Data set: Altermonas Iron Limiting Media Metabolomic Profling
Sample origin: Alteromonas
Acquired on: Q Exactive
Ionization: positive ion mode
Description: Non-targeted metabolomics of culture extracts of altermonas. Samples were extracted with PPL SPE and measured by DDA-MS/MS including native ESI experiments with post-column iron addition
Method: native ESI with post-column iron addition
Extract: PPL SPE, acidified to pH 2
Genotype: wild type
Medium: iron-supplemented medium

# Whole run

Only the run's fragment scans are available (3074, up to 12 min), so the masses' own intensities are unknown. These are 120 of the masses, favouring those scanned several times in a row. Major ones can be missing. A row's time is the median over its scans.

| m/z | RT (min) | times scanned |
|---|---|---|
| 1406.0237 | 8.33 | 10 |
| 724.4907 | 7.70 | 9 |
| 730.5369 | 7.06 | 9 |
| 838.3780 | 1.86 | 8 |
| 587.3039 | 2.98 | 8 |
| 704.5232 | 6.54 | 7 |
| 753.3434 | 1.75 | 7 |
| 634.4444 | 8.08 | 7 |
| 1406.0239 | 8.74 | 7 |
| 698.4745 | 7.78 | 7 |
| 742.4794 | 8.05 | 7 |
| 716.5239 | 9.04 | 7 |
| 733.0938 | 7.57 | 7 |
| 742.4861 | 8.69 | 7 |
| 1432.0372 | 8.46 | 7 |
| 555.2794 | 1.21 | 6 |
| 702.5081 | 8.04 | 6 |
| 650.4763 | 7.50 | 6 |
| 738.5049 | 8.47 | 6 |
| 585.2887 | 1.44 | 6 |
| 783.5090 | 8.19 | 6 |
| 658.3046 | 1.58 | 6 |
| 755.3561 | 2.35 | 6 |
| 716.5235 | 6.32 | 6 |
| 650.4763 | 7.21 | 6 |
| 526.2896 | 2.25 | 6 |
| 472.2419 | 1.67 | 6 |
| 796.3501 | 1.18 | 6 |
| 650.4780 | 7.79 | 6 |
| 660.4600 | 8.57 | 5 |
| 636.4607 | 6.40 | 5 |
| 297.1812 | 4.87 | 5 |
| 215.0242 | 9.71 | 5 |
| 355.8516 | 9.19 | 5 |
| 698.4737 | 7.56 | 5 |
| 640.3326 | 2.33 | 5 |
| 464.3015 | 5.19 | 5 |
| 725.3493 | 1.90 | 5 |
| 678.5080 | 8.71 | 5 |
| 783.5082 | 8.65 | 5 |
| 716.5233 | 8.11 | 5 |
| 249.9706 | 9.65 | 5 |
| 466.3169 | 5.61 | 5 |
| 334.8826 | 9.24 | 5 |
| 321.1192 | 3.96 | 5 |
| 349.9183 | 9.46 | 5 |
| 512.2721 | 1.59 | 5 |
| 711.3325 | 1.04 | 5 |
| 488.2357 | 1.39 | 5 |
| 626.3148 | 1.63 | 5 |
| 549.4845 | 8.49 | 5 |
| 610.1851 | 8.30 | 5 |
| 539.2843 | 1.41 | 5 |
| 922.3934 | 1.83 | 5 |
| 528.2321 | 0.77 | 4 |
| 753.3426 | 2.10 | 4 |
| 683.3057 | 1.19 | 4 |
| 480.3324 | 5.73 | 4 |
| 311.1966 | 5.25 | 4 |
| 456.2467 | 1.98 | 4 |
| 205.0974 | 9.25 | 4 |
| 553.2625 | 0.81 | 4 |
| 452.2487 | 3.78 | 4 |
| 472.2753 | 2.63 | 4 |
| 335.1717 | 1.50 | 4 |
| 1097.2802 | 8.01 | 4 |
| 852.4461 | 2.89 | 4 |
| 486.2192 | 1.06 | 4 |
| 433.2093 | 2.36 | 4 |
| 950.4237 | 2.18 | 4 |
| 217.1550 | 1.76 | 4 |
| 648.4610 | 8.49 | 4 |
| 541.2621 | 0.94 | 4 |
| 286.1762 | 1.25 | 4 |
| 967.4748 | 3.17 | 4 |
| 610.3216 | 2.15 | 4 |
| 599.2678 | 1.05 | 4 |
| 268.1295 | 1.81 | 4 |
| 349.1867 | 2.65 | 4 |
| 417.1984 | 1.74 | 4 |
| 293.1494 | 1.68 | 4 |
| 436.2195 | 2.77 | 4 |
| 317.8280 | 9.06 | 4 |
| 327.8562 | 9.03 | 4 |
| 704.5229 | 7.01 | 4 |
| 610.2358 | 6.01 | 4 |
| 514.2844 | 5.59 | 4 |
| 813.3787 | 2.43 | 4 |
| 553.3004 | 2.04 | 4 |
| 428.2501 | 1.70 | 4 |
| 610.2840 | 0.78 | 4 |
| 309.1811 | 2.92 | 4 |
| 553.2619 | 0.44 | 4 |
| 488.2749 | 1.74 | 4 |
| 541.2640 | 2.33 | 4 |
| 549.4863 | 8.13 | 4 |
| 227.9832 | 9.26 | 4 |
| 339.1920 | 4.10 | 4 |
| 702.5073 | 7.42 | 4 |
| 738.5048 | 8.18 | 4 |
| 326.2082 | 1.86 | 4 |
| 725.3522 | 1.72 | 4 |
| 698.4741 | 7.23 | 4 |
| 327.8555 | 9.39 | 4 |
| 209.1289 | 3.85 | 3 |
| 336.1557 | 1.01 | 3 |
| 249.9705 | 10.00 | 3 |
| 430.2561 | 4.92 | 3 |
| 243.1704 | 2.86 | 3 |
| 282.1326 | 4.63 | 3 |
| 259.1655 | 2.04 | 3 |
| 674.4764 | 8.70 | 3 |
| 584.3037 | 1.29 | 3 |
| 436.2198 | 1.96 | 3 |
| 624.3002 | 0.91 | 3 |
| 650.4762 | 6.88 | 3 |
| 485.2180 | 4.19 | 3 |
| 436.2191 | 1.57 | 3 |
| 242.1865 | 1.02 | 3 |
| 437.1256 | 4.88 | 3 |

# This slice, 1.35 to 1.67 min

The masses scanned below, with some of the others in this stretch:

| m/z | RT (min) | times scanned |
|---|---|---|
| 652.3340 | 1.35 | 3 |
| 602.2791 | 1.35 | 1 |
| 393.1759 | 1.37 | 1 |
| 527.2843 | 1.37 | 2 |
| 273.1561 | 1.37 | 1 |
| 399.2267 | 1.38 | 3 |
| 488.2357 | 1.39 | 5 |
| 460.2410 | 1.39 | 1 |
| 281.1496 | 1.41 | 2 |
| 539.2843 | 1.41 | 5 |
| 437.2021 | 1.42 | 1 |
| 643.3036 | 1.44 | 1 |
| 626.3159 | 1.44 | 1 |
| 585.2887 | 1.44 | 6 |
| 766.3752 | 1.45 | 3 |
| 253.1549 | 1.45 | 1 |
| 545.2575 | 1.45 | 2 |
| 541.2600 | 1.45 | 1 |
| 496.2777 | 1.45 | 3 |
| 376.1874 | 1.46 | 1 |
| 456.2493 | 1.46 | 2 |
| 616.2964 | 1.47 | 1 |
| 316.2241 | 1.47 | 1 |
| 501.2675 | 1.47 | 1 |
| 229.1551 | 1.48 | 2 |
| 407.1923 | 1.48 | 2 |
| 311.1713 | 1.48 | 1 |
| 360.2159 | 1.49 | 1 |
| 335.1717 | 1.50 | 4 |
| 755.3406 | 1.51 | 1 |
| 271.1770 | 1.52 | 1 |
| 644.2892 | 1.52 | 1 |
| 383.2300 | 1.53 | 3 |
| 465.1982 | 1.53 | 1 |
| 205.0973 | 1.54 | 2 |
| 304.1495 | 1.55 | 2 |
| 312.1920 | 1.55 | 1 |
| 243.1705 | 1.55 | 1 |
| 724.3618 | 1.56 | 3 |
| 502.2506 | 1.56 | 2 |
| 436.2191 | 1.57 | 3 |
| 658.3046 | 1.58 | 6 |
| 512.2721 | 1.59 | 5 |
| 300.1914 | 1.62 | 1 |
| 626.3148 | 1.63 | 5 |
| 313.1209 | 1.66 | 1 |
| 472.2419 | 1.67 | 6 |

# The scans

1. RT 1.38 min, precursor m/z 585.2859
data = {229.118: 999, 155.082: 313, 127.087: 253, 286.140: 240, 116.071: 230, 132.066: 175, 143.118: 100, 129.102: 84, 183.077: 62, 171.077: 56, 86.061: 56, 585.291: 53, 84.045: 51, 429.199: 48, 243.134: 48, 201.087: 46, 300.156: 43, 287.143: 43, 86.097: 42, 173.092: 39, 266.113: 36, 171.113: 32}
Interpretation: Likely formula C25H40N6O10 ([M+H]+, ion C25H41N6O10+). Class: Polypeptides. This scan alone may not settle the call.

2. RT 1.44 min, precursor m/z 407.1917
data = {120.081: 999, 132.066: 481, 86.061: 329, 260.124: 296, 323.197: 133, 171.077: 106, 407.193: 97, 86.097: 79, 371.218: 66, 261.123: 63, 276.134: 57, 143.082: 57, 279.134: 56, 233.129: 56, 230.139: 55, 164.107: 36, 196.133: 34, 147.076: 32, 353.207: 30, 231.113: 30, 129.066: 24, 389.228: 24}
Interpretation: Fragments: 132.066 C5H10NO3+, 120.081 C8H10N+. Likely formula C19H26N4O6 ([M+H]+, ion C19H27N4O6+). Class: Carboxylic acids and derivatives.

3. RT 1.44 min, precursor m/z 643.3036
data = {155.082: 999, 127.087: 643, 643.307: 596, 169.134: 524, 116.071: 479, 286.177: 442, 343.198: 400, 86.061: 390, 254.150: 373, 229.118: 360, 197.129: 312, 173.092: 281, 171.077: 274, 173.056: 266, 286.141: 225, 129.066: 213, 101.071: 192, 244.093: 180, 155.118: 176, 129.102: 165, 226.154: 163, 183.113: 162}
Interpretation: Tentative composition C26H43N8O11+. Another ion of the same compound would help confirm this.

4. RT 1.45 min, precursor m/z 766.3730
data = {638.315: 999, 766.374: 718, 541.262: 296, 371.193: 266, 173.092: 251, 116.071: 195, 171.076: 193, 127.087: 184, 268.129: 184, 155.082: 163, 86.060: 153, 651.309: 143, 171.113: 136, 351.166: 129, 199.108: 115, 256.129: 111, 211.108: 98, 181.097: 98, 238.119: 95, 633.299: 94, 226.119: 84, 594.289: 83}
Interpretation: Fragment formulas: 541.262 C23H37N6O9+, 268.129 C12H18N3O4+, 173.092 C7H13N2O3+, 171.076 C7H11N2O3+, 127.087 C6H11N2O+, 116.071 C5H10NO2+. Tentative composition C33H52N9O12+.

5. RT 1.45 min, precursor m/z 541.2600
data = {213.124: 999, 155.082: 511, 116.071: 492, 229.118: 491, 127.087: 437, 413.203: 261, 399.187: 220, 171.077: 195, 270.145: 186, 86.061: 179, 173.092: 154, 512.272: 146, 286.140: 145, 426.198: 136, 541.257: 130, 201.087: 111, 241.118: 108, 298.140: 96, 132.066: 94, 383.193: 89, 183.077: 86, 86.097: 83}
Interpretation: Low-mass fragments fit 171.077 C7H11N2O3+, 155.082 C7H11N2O2+, 127.087 C6H11N2O+, 116.071 C5H10NO2+, 86.061 C4H8NO+.

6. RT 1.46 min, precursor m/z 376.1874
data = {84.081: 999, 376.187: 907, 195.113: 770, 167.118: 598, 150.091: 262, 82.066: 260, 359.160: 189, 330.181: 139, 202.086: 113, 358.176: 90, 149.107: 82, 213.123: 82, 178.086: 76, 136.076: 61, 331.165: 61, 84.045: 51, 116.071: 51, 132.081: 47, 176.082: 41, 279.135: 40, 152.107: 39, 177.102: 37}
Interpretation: Fragments: 195.113 C10H15N2O2+, 167.118 C9H15N2O+, 150.091 C9H12NO+, 84.081 C5H10N+. Likely formula C19H25N3O5 ([M+H]+, ion C19H26N3O5+).

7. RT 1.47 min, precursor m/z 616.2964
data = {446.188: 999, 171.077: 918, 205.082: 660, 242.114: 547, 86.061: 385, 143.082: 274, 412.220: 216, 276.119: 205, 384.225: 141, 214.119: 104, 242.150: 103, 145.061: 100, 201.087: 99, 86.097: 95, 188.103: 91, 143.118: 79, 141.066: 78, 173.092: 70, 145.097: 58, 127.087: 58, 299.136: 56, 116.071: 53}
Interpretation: Low-mass fragments fit 171.077 C7H11N2O3+, 145.061 C5H9N2O3+, 143.082 C6H11N2O2+, 86.097 C5H12N+, 86.061 C4H8NO+.

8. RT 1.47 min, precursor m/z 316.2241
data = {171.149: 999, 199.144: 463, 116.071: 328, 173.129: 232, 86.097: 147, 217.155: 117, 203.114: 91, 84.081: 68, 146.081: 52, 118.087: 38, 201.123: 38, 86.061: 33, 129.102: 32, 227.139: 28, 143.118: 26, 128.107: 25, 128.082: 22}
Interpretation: Likely formula C15H29N3O4 ([M+H]+, ion C15H30N3O4+).
Possible structures for C15H29N3O4 [M+H]+ (probability):
- CC(C)C(N)C(=O)NC(C(=O)NC(C(=O)O)C(C)C)C(C)C (0.27)
- not listed (0.73)

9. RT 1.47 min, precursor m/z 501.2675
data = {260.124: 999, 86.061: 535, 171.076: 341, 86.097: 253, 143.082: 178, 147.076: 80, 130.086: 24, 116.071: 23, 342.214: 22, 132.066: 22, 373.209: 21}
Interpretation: Assigned product ions: 260.124 C10H18N3O5+, 171.076 C7H11N2O3+, 147.076 C5H11N2O3+, 143.082 C6H11N2O2+, 86.097 C5H12N+, 86.061 C4H8NO+. Ion formula C21H37N6O8+; adduct and structure open. Class: Carboxylic acids and derivatives.

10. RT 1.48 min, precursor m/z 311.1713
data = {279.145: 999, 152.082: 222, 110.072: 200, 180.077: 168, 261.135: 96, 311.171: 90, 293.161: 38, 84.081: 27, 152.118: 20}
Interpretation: Neutral losses: CH4O to 279.145. Assigned ions: 279.145 C13H19N4O3+, 152.082 C7H10N3O+. Likely formula C14H22N4O4 ([M+H]+, ion C14H23N4O4+).

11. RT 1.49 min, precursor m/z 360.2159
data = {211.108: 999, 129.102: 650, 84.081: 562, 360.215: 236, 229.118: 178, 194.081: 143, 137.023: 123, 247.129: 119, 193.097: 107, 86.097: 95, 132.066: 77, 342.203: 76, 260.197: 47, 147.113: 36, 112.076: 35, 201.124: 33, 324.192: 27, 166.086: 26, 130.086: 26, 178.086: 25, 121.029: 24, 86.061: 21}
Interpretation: Fragments: 211.108 C10H15N2O3+, 129.102 C6H13N2O+, 84.081 C5H10N+. Likely formula C16H29N3O6 ([M+H]+, ion C16H30N3O6+).

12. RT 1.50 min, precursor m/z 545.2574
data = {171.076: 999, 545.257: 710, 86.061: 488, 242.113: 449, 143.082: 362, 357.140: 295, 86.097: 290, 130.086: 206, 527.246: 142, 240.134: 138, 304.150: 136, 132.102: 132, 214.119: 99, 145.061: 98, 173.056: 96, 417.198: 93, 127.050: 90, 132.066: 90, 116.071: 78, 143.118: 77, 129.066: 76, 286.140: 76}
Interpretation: Assigned product ions: 242.113 C10H16N3O4+, 171.076 C7H11N2O3+, 143.082 C6H11N2O2+, 86.061 C4H8NO+. Likely formula C22H36N6O10 ([M+H]+, ion C22H37N6O10+).

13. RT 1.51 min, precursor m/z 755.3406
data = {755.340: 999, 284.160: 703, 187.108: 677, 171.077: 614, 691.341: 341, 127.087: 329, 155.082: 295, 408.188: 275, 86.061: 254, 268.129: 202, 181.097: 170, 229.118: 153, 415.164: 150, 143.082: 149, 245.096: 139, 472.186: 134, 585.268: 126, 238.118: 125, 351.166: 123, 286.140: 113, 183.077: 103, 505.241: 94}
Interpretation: Low-mass fragments fit 171.077 C7H11N2O3+, 155.082 C7H11N2O2+, 143.082 C6H11N2O2+, 127.087 C6H11N2O+, 86.061 C4H8NO+.

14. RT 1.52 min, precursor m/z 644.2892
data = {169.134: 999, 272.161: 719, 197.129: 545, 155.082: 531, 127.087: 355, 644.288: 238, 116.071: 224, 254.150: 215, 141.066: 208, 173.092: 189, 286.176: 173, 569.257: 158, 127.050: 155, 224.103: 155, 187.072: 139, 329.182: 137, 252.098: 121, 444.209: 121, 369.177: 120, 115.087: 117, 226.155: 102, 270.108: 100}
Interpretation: Neutral losses: C2H5NO2 to 569.257. Low-mass fragments fit 169.134 C9H17N2O+, 155.082 C7H11N2O2+, 141.066 C6H9N2O2+, 127.087 C6H11N2O+, 116.071 C5H10NO2+. Candidate ion formulas, none certain: C25H46N3O16+ 0.13.

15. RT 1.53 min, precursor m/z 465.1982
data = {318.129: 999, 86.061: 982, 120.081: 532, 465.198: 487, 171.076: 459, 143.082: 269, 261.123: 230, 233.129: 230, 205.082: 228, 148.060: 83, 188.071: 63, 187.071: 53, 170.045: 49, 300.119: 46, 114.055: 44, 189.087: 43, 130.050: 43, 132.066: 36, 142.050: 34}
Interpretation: Assigned ions: 318.129 C12H20N3O7+, 171.076 C7H11N2O3+, 120.081 C8H10N+, 86.061 C4H8NO+. Likely formula C21H28N4O8 ([M+H]+, ion C21H29N4O8+). Class: Carboxylic acids and derivatives.
Possible structures for C21H28N4O8 [M+H]+ (probability):
- NC(Cc1ccccc1)C(=O)N1CC(O)CC1C(=O)NCC(=O)NC(CCC(=O)O)C(=O)O (in silico) (0.21)
- not listed (0.79)

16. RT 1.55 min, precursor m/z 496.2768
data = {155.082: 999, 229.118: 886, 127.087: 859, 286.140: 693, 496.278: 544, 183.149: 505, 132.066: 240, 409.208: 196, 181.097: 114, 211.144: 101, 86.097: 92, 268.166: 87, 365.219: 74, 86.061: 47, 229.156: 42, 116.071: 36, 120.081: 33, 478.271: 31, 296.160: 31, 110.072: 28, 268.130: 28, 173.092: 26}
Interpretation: Assigned product ions: 229.118 C10H17N2O4+, 155.082 C7H11N2O2+. Likely formula C23H37N5O7 ([M+H]+, ion C23H38N5O7+). Class: Polypeptides.
Possible structures for C23H37N5O7 [M+H]+ (probability):
- CC(C)CC(NC(=O)C1CCCN1)C(=O)NCC(=O)N1CCCC1C(=O)N1CC(O)CC1C(=O)O (in silico) (0.08)
- CCC(C)C(NC(=O)C1CCCN1)C(=O)NCC(=O)N1CCCC1C(=O)N1CC(O)CC1C(=O)O (in silico) (0.03)
- not listed (0.89)

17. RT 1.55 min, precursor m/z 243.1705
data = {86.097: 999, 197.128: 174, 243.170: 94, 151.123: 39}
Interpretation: Assigned ions: 197.128 C10H17N2O2+, 86.097 C5H12N+. Ion formula C12H23N2O3+; adduct and structure open. Class: Carboxylic acids and derivatives.

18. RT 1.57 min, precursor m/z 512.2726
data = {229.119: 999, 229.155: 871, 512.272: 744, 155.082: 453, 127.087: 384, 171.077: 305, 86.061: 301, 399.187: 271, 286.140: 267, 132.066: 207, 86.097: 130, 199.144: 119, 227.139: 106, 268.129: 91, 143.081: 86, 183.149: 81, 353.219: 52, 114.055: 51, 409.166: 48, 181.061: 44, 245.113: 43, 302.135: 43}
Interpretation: Fragments: 229.155 C11H21N2O3+, 229.119 C10H17N2O4+, 171.077 C7H11N2O3+, 155.082 C7H11N2O2+, 127.087 C6H11N2O+, 86.061 C4H8NO+. Likely formula C23H37N5O8 ([M+H]+, ion C23H38N5O8+).

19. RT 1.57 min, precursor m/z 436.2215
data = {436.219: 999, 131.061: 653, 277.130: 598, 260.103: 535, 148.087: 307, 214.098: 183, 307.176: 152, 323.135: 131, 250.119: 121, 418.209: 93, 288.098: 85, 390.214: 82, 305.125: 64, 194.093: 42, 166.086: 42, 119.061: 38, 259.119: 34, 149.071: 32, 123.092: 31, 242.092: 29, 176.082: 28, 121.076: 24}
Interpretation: Assigned ions: 277.130 C13H17N4O3+, 131.061 C8H7N2+. Likely formula C20H29N5O6 ([M+H]+, ion C20H30N5O6+). Class: Carboxylic acids and derivatives.

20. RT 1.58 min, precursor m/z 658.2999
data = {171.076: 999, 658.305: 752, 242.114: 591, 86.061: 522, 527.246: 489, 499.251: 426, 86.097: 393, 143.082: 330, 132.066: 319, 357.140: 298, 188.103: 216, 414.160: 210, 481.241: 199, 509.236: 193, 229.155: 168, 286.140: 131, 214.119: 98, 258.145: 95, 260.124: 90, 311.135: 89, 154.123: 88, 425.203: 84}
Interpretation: Low-mass fragments fit 171.076 C7H11N2O3+, 143.082 C6H11N2O2+, 132.066 C5H10NO3+, 86.097 C5H12N+, 86.061 C4H8NO+. Possible markers: 86.097 (leucine or isoleucine immonium).

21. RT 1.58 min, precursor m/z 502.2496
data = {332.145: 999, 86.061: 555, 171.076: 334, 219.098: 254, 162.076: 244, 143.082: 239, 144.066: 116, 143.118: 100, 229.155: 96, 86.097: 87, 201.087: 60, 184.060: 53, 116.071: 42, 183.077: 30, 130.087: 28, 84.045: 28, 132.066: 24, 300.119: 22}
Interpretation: Assigned product ions: 332.145 C13H22N3O7+, 219.098 C8H15N2O5+, 171.076 C7H11N2O3+, 162.076 C6H12NO4+, 143.082 C6H11N2O2+, 86.061 C4H8NO+. Likely formula C21H35N5O9 ([M+H]+, ion C21H36N5O9+).

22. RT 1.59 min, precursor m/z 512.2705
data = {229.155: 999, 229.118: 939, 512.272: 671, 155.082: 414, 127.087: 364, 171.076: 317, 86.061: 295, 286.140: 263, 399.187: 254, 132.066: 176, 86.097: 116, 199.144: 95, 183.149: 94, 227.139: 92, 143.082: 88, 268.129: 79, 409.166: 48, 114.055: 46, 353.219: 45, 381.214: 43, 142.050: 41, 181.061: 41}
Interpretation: Fragment formulas: 229.155 C11H21N2O3+, 229.118 C10H17N2O4+, 155.082 C7H11N2O2+. Likely formula C23H37N5O8 ([M+H]+, ion C23H38N5O8+).

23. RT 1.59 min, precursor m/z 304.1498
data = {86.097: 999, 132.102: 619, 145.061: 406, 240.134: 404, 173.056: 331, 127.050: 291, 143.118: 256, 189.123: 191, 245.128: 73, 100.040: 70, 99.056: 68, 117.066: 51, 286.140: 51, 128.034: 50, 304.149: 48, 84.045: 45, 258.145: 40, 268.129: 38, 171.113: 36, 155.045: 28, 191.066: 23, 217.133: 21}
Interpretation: Fragment formulas: 132.102 C6H14NO2+, 86.097 C5H12N+. Likely formula C12H21N3O6 ([M+H]+, ion C12H22N3O6+). Class: Polypeptides.
Possible structures for C12H21N3O6 [M+H]+ (probability):
- Asp-Gly-Leu, CC(C)CC(NC(=O)CNC(=O)C(N)CC(=O)O)C(=O)O (0.17)
- Asp-Gly-Ile, CCC(C)C(NC(=O)CNC(=O)C(N)CC(=O)O)C(=O)O (0.09)
- not listed (0.74)

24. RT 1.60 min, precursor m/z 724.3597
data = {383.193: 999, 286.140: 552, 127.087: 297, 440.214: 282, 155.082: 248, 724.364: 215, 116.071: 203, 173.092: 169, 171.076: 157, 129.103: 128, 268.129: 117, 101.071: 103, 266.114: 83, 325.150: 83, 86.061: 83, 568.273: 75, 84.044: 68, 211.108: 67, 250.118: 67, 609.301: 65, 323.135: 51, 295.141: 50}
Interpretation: Assigned product ions: 286.140 C12H20N3O5+, 173.092 C7H13N2O3+, 171.076 C7H11N2O3+, 155.082 C7H11N2O2+, 127.087 C6H11N2O+, 116.071 C5H10NO2+. Tentative composition C31H50N9O11+.

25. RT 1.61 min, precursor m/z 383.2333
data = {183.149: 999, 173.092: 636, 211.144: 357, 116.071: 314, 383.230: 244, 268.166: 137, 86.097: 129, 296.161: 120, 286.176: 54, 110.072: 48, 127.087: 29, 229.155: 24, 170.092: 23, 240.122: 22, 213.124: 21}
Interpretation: Assigned product ions: 211.144 C11H19N2O2+, 183.149 C10H19N2O+, 173.092 C7H13N2O3+. Level 4: C23H30N2O3 | [M+H]+.

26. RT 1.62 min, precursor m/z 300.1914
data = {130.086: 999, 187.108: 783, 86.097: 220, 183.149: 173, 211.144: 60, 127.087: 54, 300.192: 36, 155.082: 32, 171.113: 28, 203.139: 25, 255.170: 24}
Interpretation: Fragments: 211.144 C11H19N2O2+, 187.108 C8H15N2O3+, 183.149 C10H19N2O+, 130.086 C6H12NO2+, 127.087 C6H11N2O+, 86.097 C5H12N+. Likely formula C14H25N3O4 ([M+H]+, ion C14H26N3O4+).

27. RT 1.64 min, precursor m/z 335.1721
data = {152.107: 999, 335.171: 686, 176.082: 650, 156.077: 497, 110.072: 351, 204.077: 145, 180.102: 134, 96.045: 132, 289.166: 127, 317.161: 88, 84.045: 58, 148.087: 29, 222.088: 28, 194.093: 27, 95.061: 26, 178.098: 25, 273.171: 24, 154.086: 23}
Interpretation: Assigned ions: 176.082 C9H10N3O+, 156.077 C6H10N3O2+, 152.107 C9H14NO+, 110.072 C5H8N3+. Ion formula C16H23N4O4+; adduct and structure open. Class: Carboxylic acids and derivatives.

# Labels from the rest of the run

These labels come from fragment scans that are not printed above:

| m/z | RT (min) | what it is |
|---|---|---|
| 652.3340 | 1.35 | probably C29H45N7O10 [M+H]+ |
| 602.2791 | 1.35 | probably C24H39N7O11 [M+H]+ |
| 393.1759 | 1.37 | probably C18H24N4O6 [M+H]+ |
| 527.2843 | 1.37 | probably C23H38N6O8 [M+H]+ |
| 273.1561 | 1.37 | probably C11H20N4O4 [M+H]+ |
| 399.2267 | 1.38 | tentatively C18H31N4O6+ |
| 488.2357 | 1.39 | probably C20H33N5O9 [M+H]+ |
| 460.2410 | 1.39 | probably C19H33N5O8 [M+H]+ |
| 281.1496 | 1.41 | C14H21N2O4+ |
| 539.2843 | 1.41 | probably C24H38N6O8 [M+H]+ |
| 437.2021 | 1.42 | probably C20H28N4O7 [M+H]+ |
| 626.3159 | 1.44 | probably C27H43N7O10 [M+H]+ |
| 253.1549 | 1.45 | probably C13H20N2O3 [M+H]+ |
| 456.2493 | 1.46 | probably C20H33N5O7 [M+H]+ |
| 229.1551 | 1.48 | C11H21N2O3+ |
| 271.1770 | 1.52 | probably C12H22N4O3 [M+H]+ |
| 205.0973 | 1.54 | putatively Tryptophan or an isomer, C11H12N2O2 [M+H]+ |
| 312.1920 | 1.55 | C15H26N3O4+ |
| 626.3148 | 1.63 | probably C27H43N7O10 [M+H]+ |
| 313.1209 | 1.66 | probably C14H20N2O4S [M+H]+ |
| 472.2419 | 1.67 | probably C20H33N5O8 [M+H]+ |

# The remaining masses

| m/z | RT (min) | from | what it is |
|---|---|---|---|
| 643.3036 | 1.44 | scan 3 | tentatively C26H43N8O11+ |
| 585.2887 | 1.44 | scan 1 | probably C25H40N6O10 [M+H]+ |
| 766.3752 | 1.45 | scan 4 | tentatively C33H52N9O12+ |
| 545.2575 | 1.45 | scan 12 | probably C22H36N6O10 [M+H]+ |
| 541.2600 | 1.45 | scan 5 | unassigned |
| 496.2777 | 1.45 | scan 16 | probably C23H37N5O7 [M+H]+ |
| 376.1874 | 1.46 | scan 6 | probably C19H25N3O5 [M+H]+ |
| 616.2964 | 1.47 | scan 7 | unassigned |
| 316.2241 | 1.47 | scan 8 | probably C15H29N3O4 [M+H]+ |
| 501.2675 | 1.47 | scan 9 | C21H37N6O8+ |
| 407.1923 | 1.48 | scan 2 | probably C19H26N4O6 [M+H]+ |
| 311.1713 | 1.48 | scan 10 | probably C14H22N4O4 [M+H]+ |
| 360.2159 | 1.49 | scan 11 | probably C16H29N3O6 [M+H]+ |
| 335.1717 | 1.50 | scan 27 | C16H23N4O4+ |
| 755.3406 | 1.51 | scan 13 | unassigned |
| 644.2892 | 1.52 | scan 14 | unassigned |
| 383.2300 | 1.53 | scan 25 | probably C23H30N2O3 [M+H]+ |
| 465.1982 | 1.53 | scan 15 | probably C21H28N4O8 [M+H]+ |
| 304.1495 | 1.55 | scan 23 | probably C12H21N3O6 [M+H]+ |
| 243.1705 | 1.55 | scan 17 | C12H23N2O3+ |
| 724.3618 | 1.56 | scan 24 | tentatively C31H50N9O11+ |
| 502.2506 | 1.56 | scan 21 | probably C21H35N5O9 [M+H]+ |
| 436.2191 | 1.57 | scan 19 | probably C20H29N5O6 [M+H]+ |
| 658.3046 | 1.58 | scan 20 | unassigned |
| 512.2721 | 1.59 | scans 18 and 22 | probably C23H37N5O8 [M+H]+ |
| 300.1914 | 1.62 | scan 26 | probably C14H25N3O4 [M+H]+ |